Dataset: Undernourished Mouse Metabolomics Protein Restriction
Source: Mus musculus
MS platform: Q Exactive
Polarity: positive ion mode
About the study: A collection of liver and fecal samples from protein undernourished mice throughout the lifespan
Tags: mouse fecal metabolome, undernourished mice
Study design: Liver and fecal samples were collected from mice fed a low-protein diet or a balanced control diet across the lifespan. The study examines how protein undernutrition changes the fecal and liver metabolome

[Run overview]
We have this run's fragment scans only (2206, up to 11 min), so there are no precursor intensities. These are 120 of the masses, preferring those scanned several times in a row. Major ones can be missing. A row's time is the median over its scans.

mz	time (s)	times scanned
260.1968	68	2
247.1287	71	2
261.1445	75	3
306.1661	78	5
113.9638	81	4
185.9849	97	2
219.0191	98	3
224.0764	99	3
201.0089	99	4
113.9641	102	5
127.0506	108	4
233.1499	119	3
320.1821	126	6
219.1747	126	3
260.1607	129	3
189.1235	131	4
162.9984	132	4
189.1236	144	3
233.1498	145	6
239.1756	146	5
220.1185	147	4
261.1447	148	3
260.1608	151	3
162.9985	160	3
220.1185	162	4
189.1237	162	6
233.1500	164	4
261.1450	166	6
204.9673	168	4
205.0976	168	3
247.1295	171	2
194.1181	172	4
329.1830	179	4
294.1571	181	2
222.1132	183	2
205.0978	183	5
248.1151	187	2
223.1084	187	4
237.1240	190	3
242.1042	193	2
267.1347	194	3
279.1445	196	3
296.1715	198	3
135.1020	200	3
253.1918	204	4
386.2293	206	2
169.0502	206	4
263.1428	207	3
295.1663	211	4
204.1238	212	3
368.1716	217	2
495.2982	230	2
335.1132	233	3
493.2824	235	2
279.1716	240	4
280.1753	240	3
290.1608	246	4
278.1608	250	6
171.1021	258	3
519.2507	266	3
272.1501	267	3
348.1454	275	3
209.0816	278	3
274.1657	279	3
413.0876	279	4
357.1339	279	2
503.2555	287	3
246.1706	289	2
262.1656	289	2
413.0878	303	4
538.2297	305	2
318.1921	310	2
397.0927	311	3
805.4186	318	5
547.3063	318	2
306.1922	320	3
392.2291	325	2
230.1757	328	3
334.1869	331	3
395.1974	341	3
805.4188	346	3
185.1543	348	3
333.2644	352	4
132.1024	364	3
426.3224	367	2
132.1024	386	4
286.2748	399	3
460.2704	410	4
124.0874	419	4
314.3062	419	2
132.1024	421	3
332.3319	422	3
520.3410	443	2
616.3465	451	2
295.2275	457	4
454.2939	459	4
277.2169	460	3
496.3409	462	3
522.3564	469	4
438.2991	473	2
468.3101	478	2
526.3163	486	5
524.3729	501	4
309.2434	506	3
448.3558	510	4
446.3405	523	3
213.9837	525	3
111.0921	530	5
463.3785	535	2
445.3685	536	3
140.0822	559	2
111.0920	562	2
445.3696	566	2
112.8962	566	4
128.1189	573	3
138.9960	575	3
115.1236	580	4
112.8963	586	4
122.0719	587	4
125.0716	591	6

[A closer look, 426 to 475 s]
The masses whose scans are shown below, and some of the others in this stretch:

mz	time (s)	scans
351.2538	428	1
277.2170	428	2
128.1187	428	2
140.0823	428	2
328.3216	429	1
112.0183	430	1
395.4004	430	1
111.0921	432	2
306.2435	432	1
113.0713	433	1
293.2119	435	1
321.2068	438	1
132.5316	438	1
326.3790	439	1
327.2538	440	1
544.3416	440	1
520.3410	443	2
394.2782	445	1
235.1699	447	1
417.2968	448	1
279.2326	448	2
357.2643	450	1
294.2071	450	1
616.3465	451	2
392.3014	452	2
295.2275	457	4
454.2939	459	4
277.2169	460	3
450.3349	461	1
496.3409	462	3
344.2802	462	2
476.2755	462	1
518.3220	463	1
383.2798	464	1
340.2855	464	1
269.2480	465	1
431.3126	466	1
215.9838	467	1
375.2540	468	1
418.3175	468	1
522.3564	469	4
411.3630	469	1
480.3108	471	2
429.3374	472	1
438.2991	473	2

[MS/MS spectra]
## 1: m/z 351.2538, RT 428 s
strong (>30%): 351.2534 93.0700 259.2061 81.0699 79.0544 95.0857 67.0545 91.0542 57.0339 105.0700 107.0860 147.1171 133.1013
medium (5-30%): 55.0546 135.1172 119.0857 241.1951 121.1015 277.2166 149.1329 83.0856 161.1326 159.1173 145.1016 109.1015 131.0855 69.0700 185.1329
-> Ion C21H35O4+, likely [M+H]+ of C21H34O4; structure open.

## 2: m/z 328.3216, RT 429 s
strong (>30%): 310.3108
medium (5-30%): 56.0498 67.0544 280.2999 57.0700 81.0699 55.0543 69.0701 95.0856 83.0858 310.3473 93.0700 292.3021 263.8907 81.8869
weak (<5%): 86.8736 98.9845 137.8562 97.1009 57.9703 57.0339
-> Ion C20H42NO2+, likely [M+H]+ of C20H41NO2; structure open. Class: Organooxygen compounds.

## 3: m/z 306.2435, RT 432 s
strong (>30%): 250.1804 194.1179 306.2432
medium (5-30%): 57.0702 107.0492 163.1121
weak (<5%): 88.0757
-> Composition C19H32NO2+; not identified further. Class: Benzene and substituted derivatives.

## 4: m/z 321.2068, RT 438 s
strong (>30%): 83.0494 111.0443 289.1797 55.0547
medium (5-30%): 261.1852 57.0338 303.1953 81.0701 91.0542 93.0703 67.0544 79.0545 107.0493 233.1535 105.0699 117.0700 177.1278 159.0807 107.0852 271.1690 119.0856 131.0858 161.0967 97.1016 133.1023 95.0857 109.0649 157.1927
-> Tentatively the lipid FA 18:5;O2 methyl ester (C19H28O4, [M+H]+).

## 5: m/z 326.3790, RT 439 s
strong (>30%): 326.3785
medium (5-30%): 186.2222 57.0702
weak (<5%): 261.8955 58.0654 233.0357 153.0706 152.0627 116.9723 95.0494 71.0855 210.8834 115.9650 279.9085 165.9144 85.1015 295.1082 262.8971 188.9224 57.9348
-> [M]+ of C22H48N; probably Didecyl-dimethylammonium, CCCCCCCCCC[N+](C)(C)CCCCCCCCCC or a near isomer. Class: Organonitrogen compounds.
Ranked candidates for C22H48N [M]+: Didecyl-dimethylammonium, CCCCCCCCCC[N+](C)(C)CCCCCCCCCC (0.45); none of these (0.55)

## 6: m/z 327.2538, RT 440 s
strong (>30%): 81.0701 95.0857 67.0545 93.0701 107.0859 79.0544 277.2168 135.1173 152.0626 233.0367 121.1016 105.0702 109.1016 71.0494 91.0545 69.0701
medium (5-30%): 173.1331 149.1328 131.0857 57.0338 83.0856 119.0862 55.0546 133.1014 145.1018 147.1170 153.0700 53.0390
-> Ion C19H35O4+, likely [M+H]+ of C19H34O4; structure open. Class: Fatty Acyls.

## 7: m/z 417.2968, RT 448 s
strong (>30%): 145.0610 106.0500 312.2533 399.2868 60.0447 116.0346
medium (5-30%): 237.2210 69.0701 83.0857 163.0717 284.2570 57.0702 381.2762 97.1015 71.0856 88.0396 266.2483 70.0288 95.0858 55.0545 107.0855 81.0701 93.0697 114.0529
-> Ion C21H41N2O6+, likely [M+H]+ of C21H40N2O6; structure open. Class: Carboxylic acids and derivatives.
Ranked candidates for C21H40N2O6 [M+H]+: CCCCCCCCCCCCCC(O)CC(=O)NCC(=O)NC(CO)C(=O)O (in silico) (0.15); CC(C)CCCCCCCCCCC(O)CC(=O)NCC(=O)NC(CO)C(=O)O (in silico) (0.06); none of these (0.79)

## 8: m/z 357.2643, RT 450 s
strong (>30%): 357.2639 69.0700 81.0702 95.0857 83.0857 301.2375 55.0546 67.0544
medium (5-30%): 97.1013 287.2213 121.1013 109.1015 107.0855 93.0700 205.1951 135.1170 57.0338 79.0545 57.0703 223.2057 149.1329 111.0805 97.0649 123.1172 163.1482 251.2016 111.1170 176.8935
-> Tentative composition C20H37O5+. This spectrum alone may not be enough to confirm it.

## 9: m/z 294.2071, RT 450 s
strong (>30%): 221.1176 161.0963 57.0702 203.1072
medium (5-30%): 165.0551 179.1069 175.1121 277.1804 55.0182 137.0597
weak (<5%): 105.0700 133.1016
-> Composition C17H28NO3+; not identified further. Class: Benzene and substituted derivatives.

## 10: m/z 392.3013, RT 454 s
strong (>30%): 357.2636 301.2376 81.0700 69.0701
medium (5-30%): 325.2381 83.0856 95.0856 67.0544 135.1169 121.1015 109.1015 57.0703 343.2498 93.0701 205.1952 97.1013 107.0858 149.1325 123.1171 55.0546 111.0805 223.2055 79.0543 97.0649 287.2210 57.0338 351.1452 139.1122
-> Tentatively the lipid MG 17:1;O2 (C20H38O6, [M+NH4]+).

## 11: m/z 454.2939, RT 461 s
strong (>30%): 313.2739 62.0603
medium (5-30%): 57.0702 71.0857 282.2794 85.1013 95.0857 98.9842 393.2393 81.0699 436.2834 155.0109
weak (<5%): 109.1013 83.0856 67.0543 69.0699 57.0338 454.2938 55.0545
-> LPE 16:0, C21H44NO7P, [M+H]+; lysophosphatidylethanolamine by its class-specific fragments.

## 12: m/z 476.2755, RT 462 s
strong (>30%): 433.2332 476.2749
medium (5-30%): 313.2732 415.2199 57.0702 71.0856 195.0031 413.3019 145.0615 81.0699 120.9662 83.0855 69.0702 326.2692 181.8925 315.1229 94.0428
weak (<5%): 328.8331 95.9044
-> Appears at about the same time as scan 11, and together they fit one molecule, C21H44NO7P, as [M+H]+ there and [M+Na]+ here. [M+Na]+ of C21H44NO7P. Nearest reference: LPE 16:0; the fit is partial. (lysophosphatidylethanolamine)

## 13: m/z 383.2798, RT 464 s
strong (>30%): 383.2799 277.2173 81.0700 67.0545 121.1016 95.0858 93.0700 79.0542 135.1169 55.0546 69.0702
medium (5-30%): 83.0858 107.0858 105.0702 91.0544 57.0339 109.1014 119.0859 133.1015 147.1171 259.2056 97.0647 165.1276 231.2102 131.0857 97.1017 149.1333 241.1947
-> Composition C22H39O5+; not identified further.

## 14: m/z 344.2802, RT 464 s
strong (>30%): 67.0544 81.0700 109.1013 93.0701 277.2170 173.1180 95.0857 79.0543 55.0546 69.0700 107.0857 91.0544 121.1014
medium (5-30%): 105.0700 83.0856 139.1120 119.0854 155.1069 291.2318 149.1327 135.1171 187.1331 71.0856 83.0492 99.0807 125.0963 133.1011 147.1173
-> Composition C19H38NO4+; not identified further. Class: Fatty Acyls.

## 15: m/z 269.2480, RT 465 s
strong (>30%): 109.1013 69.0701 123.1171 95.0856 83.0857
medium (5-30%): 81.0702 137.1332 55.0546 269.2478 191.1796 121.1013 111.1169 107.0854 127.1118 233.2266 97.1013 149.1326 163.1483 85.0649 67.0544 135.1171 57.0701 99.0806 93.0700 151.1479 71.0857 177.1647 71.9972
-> Ion C17H33O2+, likely [M+H]+ of C17H32O2; structure open.
Ranked candidates for C17H32O2 [M+H]+: CC(O)CC1C(C)(O)CCC2C(C)(C)CCCC21C (0.16); none of these (0.84)

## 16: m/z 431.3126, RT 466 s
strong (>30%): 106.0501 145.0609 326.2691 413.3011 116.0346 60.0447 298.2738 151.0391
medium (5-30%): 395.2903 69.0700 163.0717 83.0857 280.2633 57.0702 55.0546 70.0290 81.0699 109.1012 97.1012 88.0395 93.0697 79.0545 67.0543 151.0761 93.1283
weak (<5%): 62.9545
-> Ion C22H43N2O6+, likely [M+H]+ of C22H42N2O6; structure open. Class: Carboxylic acids and derivatives.

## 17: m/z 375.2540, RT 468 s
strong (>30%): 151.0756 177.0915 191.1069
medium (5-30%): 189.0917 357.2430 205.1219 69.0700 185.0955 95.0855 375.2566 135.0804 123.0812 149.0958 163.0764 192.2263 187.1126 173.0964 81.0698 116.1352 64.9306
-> Composition C23H35O4+; not identified further.

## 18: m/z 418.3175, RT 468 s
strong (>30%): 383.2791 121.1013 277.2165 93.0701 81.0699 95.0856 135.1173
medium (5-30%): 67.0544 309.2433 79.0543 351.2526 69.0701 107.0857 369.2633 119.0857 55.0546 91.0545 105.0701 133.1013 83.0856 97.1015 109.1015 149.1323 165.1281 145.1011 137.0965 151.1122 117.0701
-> Ion C22H44NO6+, likely [M+NH4]+ of C22H40O6; structure open.
Ranked candidates for C22H40O6 [M+NH4]+: COC(=O)CCCCCCCC=CCCCCCCCC(=O)OCC(O)CO (in silico) (0.10); none of these (0.90)

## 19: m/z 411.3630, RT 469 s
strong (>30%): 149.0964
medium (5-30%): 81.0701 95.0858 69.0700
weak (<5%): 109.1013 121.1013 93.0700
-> Composition C29H47O+; not identified further. Class: Prenol lipids.

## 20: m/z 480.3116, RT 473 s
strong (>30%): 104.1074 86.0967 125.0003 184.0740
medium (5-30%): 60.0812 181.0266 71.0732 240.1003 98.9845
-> Fragments are those of a lysophosphatidylcholine. Mass fits LPC 15:1, C23H46NO7P, as [M+H]+. The chain is known only by its carbons and double bonds.

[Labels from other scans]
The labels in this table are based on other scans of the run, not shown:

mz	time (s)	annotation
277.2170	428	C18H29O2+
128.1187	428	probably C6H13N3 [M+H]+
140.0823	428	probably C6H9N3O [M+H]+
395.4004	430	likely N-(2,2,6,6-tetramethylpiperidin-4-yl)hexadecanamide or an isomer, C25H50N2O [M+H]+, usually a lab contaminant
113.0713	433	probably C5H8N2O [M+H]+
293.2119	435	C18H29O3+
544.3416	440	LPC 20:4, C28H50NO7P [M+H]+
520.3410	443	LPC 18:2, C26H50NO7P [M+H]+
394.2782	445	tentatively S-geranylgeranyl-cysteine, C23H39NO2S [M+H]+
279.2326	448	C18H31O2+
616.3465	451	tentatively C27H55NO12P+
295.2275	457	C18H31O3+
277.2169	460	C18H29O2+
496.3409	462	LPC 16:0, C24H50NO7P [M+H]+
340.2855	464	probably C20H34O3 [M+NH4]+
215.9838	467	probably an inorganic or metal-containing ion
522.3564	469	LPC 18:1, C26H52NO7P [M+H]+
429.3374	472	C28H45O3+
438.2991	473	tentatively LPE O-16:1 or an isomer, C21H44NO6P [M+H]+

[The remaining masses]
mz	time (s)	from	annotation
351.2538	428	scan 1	probably C21H34O4 [M+H]+
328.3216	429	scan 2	probably C20H41NO2 [M+H]+
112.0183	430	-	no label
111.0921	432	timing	probably [M+H-NH3]+ of the molecule that gives 128.1187 (C6H13N3)
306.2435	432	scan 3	C19H32NO2+
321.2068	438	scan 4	tentatively FA 18:5;O2 methyl ester, C19H28O4 [M+H]+
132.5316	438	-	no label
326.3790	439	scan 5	likely Didecyl-dimethylammonium or an isomer, C22H48N [M]+, usually a lab contaminant
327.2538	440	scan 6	probably C19H34O4 [M+H]+
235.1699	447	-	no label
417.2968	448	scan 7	probably C21H40N2O6 [M+H]+
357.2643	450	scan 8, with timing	probably [M+H-H2O]+ of the molecule that gives 392.3014 (tentatively MG 17:1;O2)
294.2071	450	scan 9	C17H28NO3+
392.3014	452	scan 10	tentatively MG 17:1;O2, C20H38O6 [M+NH4]+
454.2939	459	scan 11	LPE 16:0, C21H44NO7P [M+H]+
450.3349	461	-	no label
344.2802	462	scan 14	C19H38NO4+
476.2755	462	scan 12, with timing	probably [M+Na]+ of the molecule that gives 454.2939 (LPE 16:0)
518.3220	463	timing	probably [M+Na]+ of the molecule that gives 496.3409 (LPC 16:0)
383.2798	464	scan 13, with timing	probably [M+H-H2O]+ of the molecule that gives 418.3175 (C22H40O6)
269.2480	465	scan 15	probably C17H32O2 [M+H]+
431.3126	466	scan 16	probably C22H42N2O6 [M+H]+
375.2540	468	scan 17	C23H35O4+
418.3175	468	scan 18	probably C22H40O6 [M+NH4]+
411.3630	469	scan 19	C29H47O+
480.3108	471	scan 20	LPC 15:1, C23H46NO7P [M+H]+

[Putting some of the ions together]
- At 428 s, 2 masses probably come from one molecule, C6H13N3: 128.1187 [M+H]+ and 111.0921 [M+H-NH3]+.
- At 452 s, 2 masses probably come from one molecule, tentatively MG 17:1;O2 (C20H38O6): 392.3014 [M+NH4]+ and 357.2643 [M+H-H2O]+.
- At 459 s, 2 masses probably come from one molecule, LPE 16:0 (C21H44NO7P): 454.2939 [M+H]+ and 476.2755 [M+Na]+.
- At 462 s, 2 masses probably come from one molecule, LPC 16:0 (C24H50NO7P): 496.3409 [M+H]+ and 518.3220 [M+Na]+.
- At 468 s, 2 masses probably come from one molecule, C22H40O6: 418.3175 [M+NH4]+ and 383.2798 [M+H-H2O]+.